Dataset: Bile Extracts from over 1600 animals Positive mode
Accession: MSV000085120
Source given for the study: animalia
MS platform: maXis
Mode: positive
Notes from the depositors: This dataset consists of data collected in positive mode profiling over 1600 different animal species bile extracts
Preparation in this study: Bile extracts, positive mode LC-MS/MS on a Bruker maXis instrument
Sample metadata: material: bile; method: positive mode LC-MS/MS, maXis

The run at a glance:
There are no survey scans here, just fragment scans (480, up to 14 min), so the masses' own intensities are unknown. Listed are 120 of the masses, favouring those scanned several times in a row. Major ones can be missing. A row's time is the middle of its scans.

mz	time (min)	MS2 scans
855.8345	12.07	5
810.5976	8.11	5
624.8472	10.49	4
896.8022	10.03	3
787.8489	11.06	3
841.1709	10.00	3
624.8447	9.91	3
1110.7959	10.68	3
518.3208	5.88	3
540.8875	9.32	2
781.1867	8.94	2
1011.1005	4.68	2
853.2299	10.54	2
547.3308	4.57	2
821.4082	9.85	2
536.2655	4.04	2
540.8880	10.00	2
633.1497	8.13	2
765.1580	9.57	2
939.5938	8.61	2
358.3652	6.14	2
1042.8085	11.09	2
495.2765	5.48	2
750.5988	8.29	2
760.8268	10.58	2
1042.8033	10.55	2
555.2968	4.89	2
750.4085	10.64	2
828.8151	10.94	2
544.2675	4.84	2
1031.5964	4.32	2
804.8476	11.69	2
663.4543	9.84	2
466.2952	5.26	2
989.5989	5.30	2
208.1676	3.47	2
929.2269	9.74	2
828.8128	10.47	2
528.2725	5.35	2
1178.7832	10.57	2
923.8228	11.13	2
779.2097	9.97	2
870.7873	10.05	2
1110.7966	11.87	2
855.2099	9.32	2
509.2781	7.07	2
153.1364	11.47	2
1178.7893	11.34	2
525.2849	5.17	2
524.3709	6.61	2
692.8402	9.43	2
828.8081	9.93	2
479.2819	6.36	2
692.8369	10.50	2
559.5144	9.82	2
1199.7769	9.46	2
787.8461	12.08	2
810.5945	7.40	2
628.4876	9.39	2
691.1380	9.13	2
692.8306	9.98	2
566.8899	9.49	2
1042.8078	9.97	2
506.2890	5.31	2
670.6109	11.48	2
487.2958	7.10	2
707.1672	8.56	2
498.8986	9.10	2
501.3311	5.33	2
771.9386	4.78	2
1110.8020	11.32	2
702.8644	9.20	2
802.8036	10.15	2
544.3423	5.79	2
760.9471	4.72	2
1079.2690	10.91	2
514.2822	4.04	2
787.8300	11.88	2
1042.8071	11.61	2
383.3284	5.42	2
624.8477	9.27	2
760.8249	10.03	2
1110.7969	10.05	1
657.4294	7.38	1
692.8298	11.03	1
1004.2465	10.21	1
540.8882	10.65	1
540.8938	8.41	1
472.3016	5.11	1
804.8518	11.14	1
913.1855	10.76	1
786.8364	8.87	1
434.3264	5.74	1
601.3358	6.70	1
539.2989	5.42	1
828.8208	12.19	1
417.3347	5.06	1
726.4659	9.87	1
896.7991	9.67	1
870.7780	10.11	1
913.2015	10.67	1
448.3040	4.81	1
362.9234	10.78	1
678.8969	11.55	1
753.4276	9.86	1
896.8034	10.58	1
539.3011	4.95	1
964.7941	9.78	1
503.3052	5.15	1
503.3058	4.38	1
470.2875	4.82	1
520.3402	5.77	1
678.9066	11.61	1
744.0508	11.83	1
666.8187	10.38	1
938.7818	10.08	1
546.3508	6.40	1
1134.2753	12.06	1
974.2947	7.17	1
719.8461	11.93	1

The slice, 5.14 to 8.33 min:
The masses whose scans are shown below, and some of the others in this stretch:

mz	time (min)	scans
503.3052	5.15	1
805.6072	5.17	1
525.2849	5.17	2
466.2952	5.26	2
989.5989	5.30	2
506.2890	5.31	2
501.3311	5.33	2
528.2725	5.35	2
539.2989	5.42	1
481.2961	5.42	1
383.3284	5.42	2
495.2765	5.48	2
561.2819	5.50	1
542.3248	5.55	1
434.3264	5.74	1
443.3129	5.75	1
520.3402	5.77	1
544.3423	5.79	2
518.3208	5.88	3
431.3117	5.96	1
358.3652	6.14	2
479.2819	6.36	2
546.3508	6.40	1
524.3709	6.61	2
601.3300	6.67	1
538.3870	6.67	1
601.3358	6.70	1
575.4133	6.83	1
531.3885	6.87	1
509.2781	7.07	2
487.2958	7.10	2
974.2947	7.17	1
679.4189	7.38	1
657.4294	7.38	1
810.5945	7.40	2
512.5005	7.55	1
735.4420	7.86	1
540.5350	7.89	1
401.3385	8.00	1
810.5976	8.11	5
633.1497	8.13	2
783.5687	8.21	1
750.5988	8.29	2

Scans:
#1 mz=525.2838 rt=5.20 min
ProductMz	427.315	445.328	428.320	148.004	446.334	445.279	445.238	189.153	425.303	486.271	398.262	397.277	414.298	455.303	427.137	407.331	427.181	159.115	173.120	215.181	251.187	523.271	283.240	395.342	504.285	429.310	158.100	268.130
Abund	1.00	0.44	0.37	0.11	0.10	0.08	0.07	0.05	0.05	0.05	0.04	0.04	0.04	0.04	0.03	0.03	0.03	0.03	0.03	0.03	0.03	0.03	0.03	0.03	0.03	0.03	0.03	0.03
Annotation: Likely formula C26H46O7S ([M+Na]+, ion C26H46NaO7S+). Estimated probability 0.92. Likely class: Steroids and steroid derivatives.
Peak formulas, by exact mass: 427.315 C26H44NaO3+ (H2O4S lost); 445.328 C26H46NaO4+ (SO3 lost)

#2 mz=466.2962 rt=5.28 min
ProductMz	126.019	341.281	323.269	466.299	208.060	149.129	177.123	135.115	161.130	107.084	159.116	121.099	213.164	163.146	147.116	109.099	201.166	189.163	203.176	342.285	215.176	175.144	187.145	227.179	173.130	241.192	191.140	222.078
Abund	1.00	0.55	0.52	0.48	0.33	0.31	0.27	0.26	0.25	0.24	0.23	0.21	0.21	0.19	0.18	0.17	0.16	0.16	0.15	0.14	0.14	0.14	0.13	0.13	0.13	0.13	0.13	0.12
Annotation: Composition C26H44NO4S+; not identified further. Estimated probability 1.00. Likely class: Steroids and steroid derivatives.
Peak formulas, by exact mass: 126.019 C5H4NO3+; 147.116 C11H15+; 159.116 C12H15+; 163.146 C12H19+; 189.163 C14H21+; 201.166 C12H25S+; 208.060 C10H10NO4+; 213.164 C16H21+; 227.179 C17H23+; 341.281 C24H37O+; 466.299 precursor

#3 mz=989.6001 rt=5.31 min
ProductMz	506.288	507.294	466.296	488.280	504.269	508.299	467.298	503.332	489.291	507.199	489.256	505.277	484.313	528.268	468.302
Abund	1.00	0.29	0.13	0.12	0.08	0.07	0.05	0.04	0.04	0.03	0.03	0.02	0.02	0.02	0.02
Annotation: Composition C52H90N2NaO10S2+; not identified further. Estimated probability 1.00. Likely class: Steroids and steroid derivatives.

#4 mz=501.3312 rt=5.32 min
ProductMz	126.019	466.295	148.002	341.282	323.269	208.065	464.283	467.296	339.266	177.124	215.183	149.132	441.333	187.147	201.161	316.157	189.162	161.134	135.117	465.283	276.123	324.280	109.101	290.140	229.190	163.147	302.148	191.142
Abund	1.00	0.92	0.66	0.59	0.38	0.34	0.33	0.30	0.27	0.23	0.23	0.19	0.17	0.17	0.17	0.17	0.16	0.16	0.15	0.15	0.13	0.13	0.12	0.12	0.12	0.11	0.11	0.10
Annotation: [M+NH4]+ of C26H45NO5S; probably Taurolithocholic acid, CC(CCC(=O)NCCS(=O)(=O)O)C1CCC2C3CCC4CC(O)CCC4(C)C3CCC12C or a near isomer. Estimated probability 0.88. Likely class: Steroids and steroid derivatives. This scan alone may not settle the call.
Peak formulas, by exact mass: 109.101 C8H13+; 126.019 C5H4NO3+; 135.117 C10H15+; 149.132 C11H17+; 163.147 C12H19+; 177.124 C7H17N2O3+; 187.147 C14H19+; 189.162 C14H21+; 191.142 C13H19O+; 201.161 C10H21N2O2+; 208.065 C7H14NO4S+; 215.183 C13H27S+; 229.190 C12H25N2O2+; 290.140 C13H24NO4S+; 316.157 C15H26NO4S+; 323.269 C19H35N2O2+; 441.333 C24H45N2O5+ (C2H4S lost); 466.295 C26H44NO4S+ (H2O + NH3 lost)
Structure candidates for C26H45NO5S [M+NH4]+, most likely first: Taurolithocholic acid, CC(CCC(=O)NCCS(=O)(=O)O)C1CCC2C3CCC4CC(O)CCC4(C)C3CCC12C: 0.21; CC(CCC(=O)NCCS(=O)(=O)O)C1CCC2C3C(O)CC4CCCCC4(C)C3CCC12C: 0.05; CC(CCC(=O)NCCS(=O)(=O)O)C1CCC2C3CCC4CC(O)CCC4(C)C3CC(C)C12: 0.03; none of these: 0.71

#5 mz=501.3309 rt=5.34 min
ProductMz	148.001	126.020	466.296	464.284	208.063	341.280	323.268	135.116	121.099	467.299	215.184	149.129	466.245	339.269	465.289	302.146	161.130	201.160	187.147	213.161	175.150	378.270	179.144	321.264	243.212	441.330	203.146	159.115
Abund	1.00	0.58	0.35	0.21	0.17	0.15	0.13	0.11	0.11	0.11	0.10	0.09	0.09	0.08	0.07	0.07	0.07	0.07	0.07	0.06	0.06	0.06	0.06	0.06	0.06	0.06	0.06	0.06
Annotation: [M+NH4]+ of C26H45NO5S; probably Taurolithocholic acid, CC(CCC(=O)NCCS(=O)(=O)O)C1CCC2C3CCC4CC(O)CCC4(C)C3CCC12C or a near isomer. Estimated probability 0.88. Likely class: Steroids and steroid derivatives. This scan alone may not settle the call.
Peak formulas, by exact mass: 126.020 C2H8NO3S+; 135.116 C10H15+; 149.129 C6H17N2O2+; 159.115 C12H15+; 161.130 C7H17N2O2+; 175.150 C10H23S+; 179.144 C12H19O+; 187.147 C14H19+; 201.160 C10H21N2O2+; 203.146 C11H23OS+; 208.063 C7H14NO4S+; 213.161 C11H21N2O2+; 215.184 C13H27S+; 321.264 C17H37O5+; 323.268 C19H35N2O2+; 341.280 C19H37N2O3+; 441.330 C24H45N2O5+ (C2H4S lost); 466.296 C26H44NO4S+ (H2O + NH3 lost)
Structure candidates for C26H45NO5S [M+NH4]+, most likely first: Taurolithocholic acid, CC(CCC(=O)NCCS(=O)(=O)O)C1CCC2C3CCC4CC(O)CCC4(C)C3CCC12C: 0.21; CC(CCC(=O)NCCS(=O)(=O)O)C1CCC2C3C(O)CC4CCCCC4(C)C3CCC12C: 0.05; CC(CCC(=O)NCCS(=O)(=O)O)C1CCC2C3CCC4CC(O)CCC4(C)C3CC(C)C12: 0.03; none of these: 0.71

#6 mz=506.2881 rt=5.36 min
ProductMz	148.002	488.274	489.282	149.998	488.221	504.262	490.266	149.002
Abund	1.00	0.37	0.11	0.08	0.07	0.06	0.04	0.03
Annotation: Comes out with scan 4, and the two masses fit one molecule, C26H45NO5S, as [M+NH4]+ there and [M+Na]+ here. That would make the ion C26H45NNaO5S+.
Peak formulas, by exact mass: 149.998 C5H5NNaOS+

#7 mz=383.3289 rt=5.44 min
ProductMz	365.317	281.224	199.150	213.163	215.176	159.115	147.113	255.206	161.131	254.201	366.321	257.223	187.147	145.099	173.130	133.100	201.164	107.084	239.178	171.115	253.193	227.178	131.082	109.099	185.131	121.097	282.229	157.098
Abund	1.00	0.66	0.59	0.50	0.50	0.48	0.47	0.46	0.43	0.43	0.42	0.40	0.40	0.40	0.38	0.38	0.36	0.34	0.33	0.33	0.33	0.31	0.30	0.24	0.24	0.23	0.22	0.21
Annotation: Likely formula C27H46O3 ([M+H-2H2O]+, ion C27H43O+).

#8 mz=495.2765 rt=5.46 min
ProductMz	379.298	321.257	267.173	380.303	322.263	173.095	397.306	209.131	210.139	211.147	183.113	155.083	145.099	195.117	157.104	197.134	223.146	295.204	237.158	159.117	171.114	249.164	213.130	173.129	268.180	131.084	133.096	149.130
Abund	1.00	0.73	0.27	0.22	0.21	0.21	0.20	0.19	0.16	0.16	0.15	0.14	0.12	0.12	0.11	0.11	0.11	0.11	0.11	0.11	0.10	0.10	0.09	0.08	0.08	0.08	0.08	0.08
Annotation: Best ion formula, uncertain: C27H43O6S+. This scan alone may not settle the call. Estimated probability 0.86.
Peak formulas, by exact mass: 145.099 C11H13+; 157.104 C9H17S+; 159.117 C12H15+; 173.095 C12H13O+; 195.117 C15H15+; 197.134 C15H17+; 209.131 C16H17+; 211.147 C16H19+; 213.130 C12H21OS+; 223.146 C17H19+; 249.164 C19H21+; 267.173 C19H23O+; 295.204 C21H27O+; 321.257 C24H33+; 397.306 C27H41O2+ (H2O4S lost)

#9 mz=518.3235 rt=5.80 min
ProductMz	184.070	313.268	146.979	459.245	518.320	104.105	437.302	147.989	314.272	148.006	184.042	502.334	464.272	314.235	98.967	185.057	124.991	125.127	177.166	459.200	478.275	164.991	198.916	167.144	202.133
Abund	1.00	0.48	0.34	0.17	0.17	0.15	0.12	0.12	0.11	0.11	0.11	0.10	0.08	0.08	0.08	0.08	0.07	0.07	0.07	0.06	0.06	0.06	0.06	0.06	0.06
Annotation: Composition C24H50NNaO7P+; not identified further. Estimated probability 1.00. Likely class: Glycerophospholipids.
Peak formulas, by exact mass: 104.105 C5H14NO+; 164.991 C2H7NaO5P+; 167.144 C11H19O+; 437.302 C22H46O6P+ (C2H4NNaO lost); 459.245 C21H41NaO7P+ (C3H9N lost); 464.272 C20H44NNaO7P+ (C4H6 lost); 518.320 precursor

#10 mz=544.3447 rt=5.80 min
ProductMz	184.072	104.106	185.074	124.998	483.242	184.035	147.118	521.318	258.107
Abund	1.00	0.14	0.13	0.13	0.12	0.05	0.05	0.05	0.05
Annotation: Probably LPC 20:4, C28H50NO7P, as [M+H]+. Estimated probability 0.87.
Peak formulas, by exact mass: 104.106 C5H14NO+; 124.998 C2H6O4P+; 147.118 C11H15+; 184.035 C4H11NO5P+; 184.072 C5H15NO4P+

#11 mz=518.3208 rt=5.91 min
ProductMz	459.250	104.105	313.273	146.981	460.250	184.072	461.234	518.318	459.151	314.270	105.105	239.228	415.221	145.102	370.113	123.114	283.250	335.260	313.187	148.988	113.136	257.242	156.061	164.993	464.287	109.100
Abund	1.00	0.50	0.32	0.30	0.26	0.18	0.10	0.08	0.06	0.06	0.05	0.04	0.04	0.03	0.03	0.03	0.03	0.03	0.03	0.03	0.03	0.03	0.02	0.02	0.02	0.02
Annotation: [M+Na]+ of LPC 16:0, C24H50NO7P. Estimated probability 0.94.
Peak formulas, by exact mass: 146.981 C2H5NaO4P+; 313.273 C19H37O3+; 314.270 C18H36NO3+; 415.221 C19H37NaO6P+; 459.250 C21H41NaO7P+ (C3H9N lost); 518.318 precursor

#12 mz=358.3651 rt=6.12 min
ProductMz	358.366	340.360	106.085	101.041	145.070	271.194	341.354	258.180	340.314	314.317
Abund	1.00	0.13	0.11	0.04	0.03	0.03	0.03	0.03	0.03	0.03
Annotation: Best ion formula, uncertain: C22H48NO2+. Estimated probability 0.62.
Peak formulas, by exact mass: 106.085 C4H12NO2+; 340.360 C22H46NO+ (H2O lost); 358.366 precursor

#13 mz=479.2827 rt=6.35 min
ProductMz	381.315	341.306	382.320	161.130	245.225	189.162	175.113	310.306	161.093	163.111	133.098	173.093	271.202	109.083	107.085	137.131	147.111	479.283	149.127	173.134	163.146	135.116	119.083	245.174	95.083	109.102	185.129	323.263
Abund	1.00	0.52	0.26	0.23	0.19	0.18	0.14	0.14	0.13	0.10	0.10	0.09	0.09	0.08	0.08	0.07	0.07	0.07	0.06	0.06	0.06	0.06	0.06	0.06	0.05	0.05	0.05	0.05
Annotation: Low-mass fragments fit 149.127 C6H17N2O2+, 109.102 C8H13+.

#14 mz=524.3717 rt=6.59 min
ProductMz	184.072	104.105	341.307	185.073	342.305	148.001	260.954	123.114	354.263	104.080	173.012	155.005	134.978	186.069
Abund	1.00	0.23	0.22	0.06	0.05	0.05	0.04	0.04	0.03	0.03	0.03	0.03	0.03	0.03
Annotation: Composition C26H55NO7P+; not identified further. Estimated probability 1.00. Likely class: Glycerophospholipids.
Peak formulas, by exact mass: 184.072 C5H15NO4P+

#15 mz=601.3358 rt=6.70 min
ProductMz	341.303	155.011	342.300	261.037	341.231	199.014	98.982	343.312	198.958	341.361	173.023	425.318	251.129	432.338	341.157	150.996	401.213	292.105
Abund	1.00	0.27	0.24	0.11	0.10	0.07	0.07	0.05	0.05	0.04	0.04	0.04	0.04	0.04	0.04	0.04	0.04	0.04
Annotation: Probably LPI 18:0, C27H53O12P, as [M+H]+. Estimated probability 0.81.
Peak formulas, by exact mass: 199.014 C8H8O4P+; 251.129 C14H19O4+; 341.231 C19H33O5+; 341.303 C21H41O3+; 425.318 C25H46O3P+

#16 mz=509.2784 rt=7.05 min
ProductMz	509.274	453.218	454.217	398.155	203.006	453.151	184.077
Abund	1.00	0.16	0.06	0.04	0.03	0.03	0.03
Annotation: [M+Na]+ of C29H43O4P; best candidate, uncertain: CC(C)(C)c1cc2c(c(C(C)(C)C)c1)OP(=O)(O)Oc1c(cc(C(C)(C)C)cc1C(C)(C)C)C2. This ion alone may not settle the call. Estimated probability 0.53.
Peak formulas, by exact mass: 453.218 C25H35NaO4P+ (C4H8 lost); 509.274 precursor

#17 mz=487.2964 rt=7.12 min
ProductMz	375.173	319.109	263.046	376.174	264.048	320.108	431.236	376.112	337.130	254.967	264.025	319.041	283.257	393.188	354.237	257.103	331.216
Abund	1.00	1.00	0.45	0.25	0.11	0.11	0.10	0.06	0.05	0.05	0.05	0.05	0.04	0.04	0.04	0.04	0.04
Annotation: Comes out with scan 16, and the two masses fit one molecule, C29H43O4P, as [M+Na]+ there and [M+H]+ here. [M+H]+ of C29H43O4P; best candidate, uncertain: CC(C)(C)c1cc2c(c(C(C)(C)C)c1)OP(=O)(O)Oc1c(cc(C(C)(C)C)cc1C(C)(C)C)C2. Estimated probability 0.52.
Peak formulas, by exact mass: 263.046 C13H12O4P+; 319.109 C17H20O4P+; 375.173 C21H28O4P+; 431.236 C25H36O4P+ (C4H8 lost)
Structure candidates for C29H43O4P [M+H]+, most likely first: CC(C)(C)c1cc2c(c(C(C)(C)C)c1)OP(=O)(O)Oc1c(cc(C(C)(C)C)cc1C(C)(C)C)C2: 0.52; CC(C)(C)c1ccc2c(C(C)(C)C)c1Cc1c(C(C)(C)C)ccc(c1C(C)(C)C)OP(=O)(O)O2: 0.04; COP1(=O)Oc2c(cc(C(C)(C)C)cc2C(C)(C)C)-c2cc(C(C)(C)C)cc(C(C)(C)C)c2O1: 0.04; CC(C)(C)c1cc2c(c(C(C)(C)C)c1)Cc1c(cc(C(C)(C)C)cc1C(C)(C)C)OP(=O)(O)O2: 0.04; none of these: 0.36

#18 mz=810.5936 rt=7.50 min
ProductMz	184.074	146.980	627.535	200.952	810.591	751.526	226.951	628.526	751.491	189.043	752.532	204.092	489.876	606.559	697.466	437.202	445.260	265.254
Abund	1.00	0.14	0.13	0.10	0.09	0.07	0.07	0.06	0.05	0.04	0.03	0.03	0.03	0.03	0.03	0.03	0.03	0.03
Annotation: Composition C44H86NNaO8P+; not identified further. Estimated probability 0.95. Likely class: Glycerophospholipids.
Peak formulas, by exact mass: 146.980 C2H5NaO4P+; 628.526 C38H71NNaO4+; 751.526 C41H77NaO8P+ (C3H9N lost); 810.591 precursor

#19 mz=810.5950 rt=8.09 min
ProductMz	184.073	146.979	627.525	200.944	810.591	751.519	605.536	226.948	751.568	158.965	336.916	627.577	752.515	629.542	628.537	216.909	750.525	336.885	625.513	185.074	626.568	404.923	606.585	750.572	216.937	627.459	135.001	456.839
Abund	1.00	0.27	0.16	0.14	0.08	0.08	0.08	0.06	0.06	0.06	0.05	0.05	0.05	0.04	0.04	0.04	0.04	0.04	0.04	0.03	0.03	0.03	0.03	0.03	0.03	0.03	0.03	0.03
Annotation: Probably PC 38:4, C46H84NO8P, as [M+H]+. Estimated probability 0.76.
Peak formulas, by exact mass: 184.073 C5H15NO4P+; 628.537 C37H75NO4P+; 751.519 C43H76O8P+ (C3H9N lost); 751.568 C44H80O7P+ (C2H5NO lost); 752.515 C42H75NO8P+ (C4H10 lost); 810.591 precursor

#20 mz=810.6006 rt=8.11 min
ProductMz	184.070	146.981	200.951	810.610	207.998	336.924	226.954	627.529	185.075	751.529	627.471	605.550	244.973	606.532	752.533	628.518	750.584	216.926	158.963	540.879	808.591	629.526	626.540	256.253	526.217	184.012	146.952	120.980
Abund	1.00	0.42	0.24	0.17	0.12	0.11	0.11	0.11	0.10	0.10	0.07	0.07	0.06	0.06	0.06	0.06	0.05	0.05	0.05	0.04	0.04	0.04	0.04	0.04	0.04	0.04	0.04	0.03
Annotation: Best ion formula, uncertain: C46H85NO8P+.

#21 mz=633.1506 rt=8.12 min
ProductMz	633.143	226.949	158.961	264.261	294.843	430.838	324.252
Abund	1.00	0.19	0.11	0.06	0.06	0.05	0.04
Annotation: Likely siloxane background ion. This scan alone may not settle the call. Estimated probability 0.93.

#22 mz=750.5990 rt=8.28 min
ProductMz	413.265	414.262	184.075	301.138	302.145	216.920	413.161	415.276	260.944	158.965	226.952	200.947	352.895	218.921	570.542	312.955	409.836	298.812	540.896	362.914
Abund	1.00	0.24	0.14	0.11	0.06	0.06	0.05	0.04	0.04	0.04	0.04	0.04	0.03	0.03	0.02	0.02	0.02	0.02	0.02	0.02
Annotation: A weak lead: HexCer 35:0;O4, C41H81NO10, [M+H]+. What was isolated is the M+2 isotope of that ion. Estimated probability 0.51.

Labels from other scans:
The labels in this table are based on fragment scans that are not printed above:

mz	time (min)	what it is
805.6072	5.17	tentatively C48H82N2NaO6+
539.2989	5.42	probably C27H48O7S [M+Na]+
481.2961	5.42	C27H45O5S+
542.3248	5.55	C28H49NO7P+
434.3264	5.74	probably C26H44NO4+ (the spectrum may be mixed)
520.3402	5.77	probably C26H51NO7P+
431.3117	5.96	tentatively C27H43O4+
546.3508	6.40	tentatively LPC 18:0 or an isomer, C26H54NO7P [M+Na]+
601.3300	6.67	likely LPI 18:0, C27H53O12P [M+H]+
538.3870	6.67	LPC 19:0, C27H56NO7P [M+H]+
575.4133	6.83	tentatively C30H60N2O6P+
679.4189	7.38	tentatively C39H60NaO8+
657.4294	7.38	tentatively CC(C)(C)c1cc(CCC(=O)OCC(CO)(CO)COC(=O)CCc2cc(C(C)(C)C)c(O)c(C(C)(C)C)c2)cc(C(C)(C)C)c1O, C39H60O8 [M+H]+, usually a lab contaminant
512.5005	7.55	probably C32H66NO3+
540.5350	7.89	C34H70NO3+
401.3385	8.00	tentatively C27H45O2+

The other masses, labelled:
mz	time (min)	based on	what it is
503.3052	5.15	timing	probably [M+H]+ of the molecule that gives 525.2849 (C26H46O7S)
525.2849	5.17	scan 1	probably C26H46O7S [M+Na]+
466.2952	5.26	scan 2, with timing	probably [M+H-H2O]+ of the molecule that gives 501.3311 (likely Taurolithocholic acid or an isomer)
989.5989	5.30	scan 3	C52H90N2NaO10S2+
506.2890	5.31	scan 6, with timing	probably [M+Na]+ of the molecule that gives 501.3311 (likely Taurolithocholic acid or an isomer)
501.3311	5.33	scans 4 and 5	likely Taurolithocholic acid or an isomer, C26H45NO5S [M+NH4]+
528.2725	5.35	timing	probably [M+2Na-H]+ of the molecule that gives 501.3311 (likely Taurolithocholic acid or an isomer)
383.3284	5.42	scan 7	probably C27H46O3 [M+H-2H2O]+
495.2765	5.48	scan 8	tentatively C27H43O6S+
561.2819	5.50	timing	probably [M+2Na-H]+ of the molecule that gives 539.2989 (C27H48O7S)
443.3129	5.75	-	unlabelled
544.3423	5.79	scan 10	likely LPC 20:4, C28H50NO7P [M+H]+
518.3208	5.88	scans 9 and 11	LPC 16:0, C24H50NO7P [M+Na]+
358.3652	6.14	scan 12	tentatively C22H48NO2+
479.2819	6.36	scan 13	unlabelled
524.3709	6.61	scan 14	C26H55NO7P+
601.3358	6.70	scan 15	likely LPI 18:0, C27H53O12P [M+H]+
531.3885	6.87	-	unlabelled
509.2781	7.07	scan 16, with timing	probably [M+Na]+ of the molecule that gives 487.2958 (C29H43O4P), usually a lab contaminant
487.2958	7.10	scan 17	tentatively CC(C)(C)c1cc2c(c(C(C)(C)C)c1)OP(=O)(O)Oc1c(cc(C(C)(C)C)cc1C(C)(C)C)C2, C29H43O4P [M+H]+, usually a lab contaminant
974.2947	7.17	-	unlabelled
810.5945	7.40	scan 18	C44H86NNaO8P+
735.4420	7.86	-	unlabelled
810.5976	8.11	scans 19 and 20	likely PC 38:4, C46H84NO8P [M+H]+
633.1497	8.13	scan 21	probably a siloxane background ion
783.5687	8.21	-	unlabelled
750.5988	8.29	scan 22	perhaps an isotope peak of C41H82NO10+

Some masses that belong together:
- At 5.17 min, 2 masses probably come from one molecule, C26H46O7S: 525.2849 [M+Na]+ and 503.3052 [M+H]+.
- At 5.33 min, 4 masses probably come from one molecule, likely Taurolithocholic acid or an isomer (C26H45NO5S): 501.3311 [M+NH4]+, 506.2890 [M+Na]+, 466.2952 [M+H-H2O]+ and 528.2725 [M+2Na-H]+.
- At 5.42 min, 2 masses probably come from one molecule, C27H48O7S: 539.2989 [M+Na]+ and 561.2819 [M+2Na-H]+.
- At 7.10 min, 2 masses probably come from one molecule, tentatively CC(C)(C)c1cc2c(c(C(C)(C)C)c1)OP(=O)(O)Oc1c(cc(C(C)(C)C)cc1C(C)(C)C)C2 (C29H43O4P), usually a lab contaminant: 487.2958 [M+H]+ and 509.2781 [M+Na]+.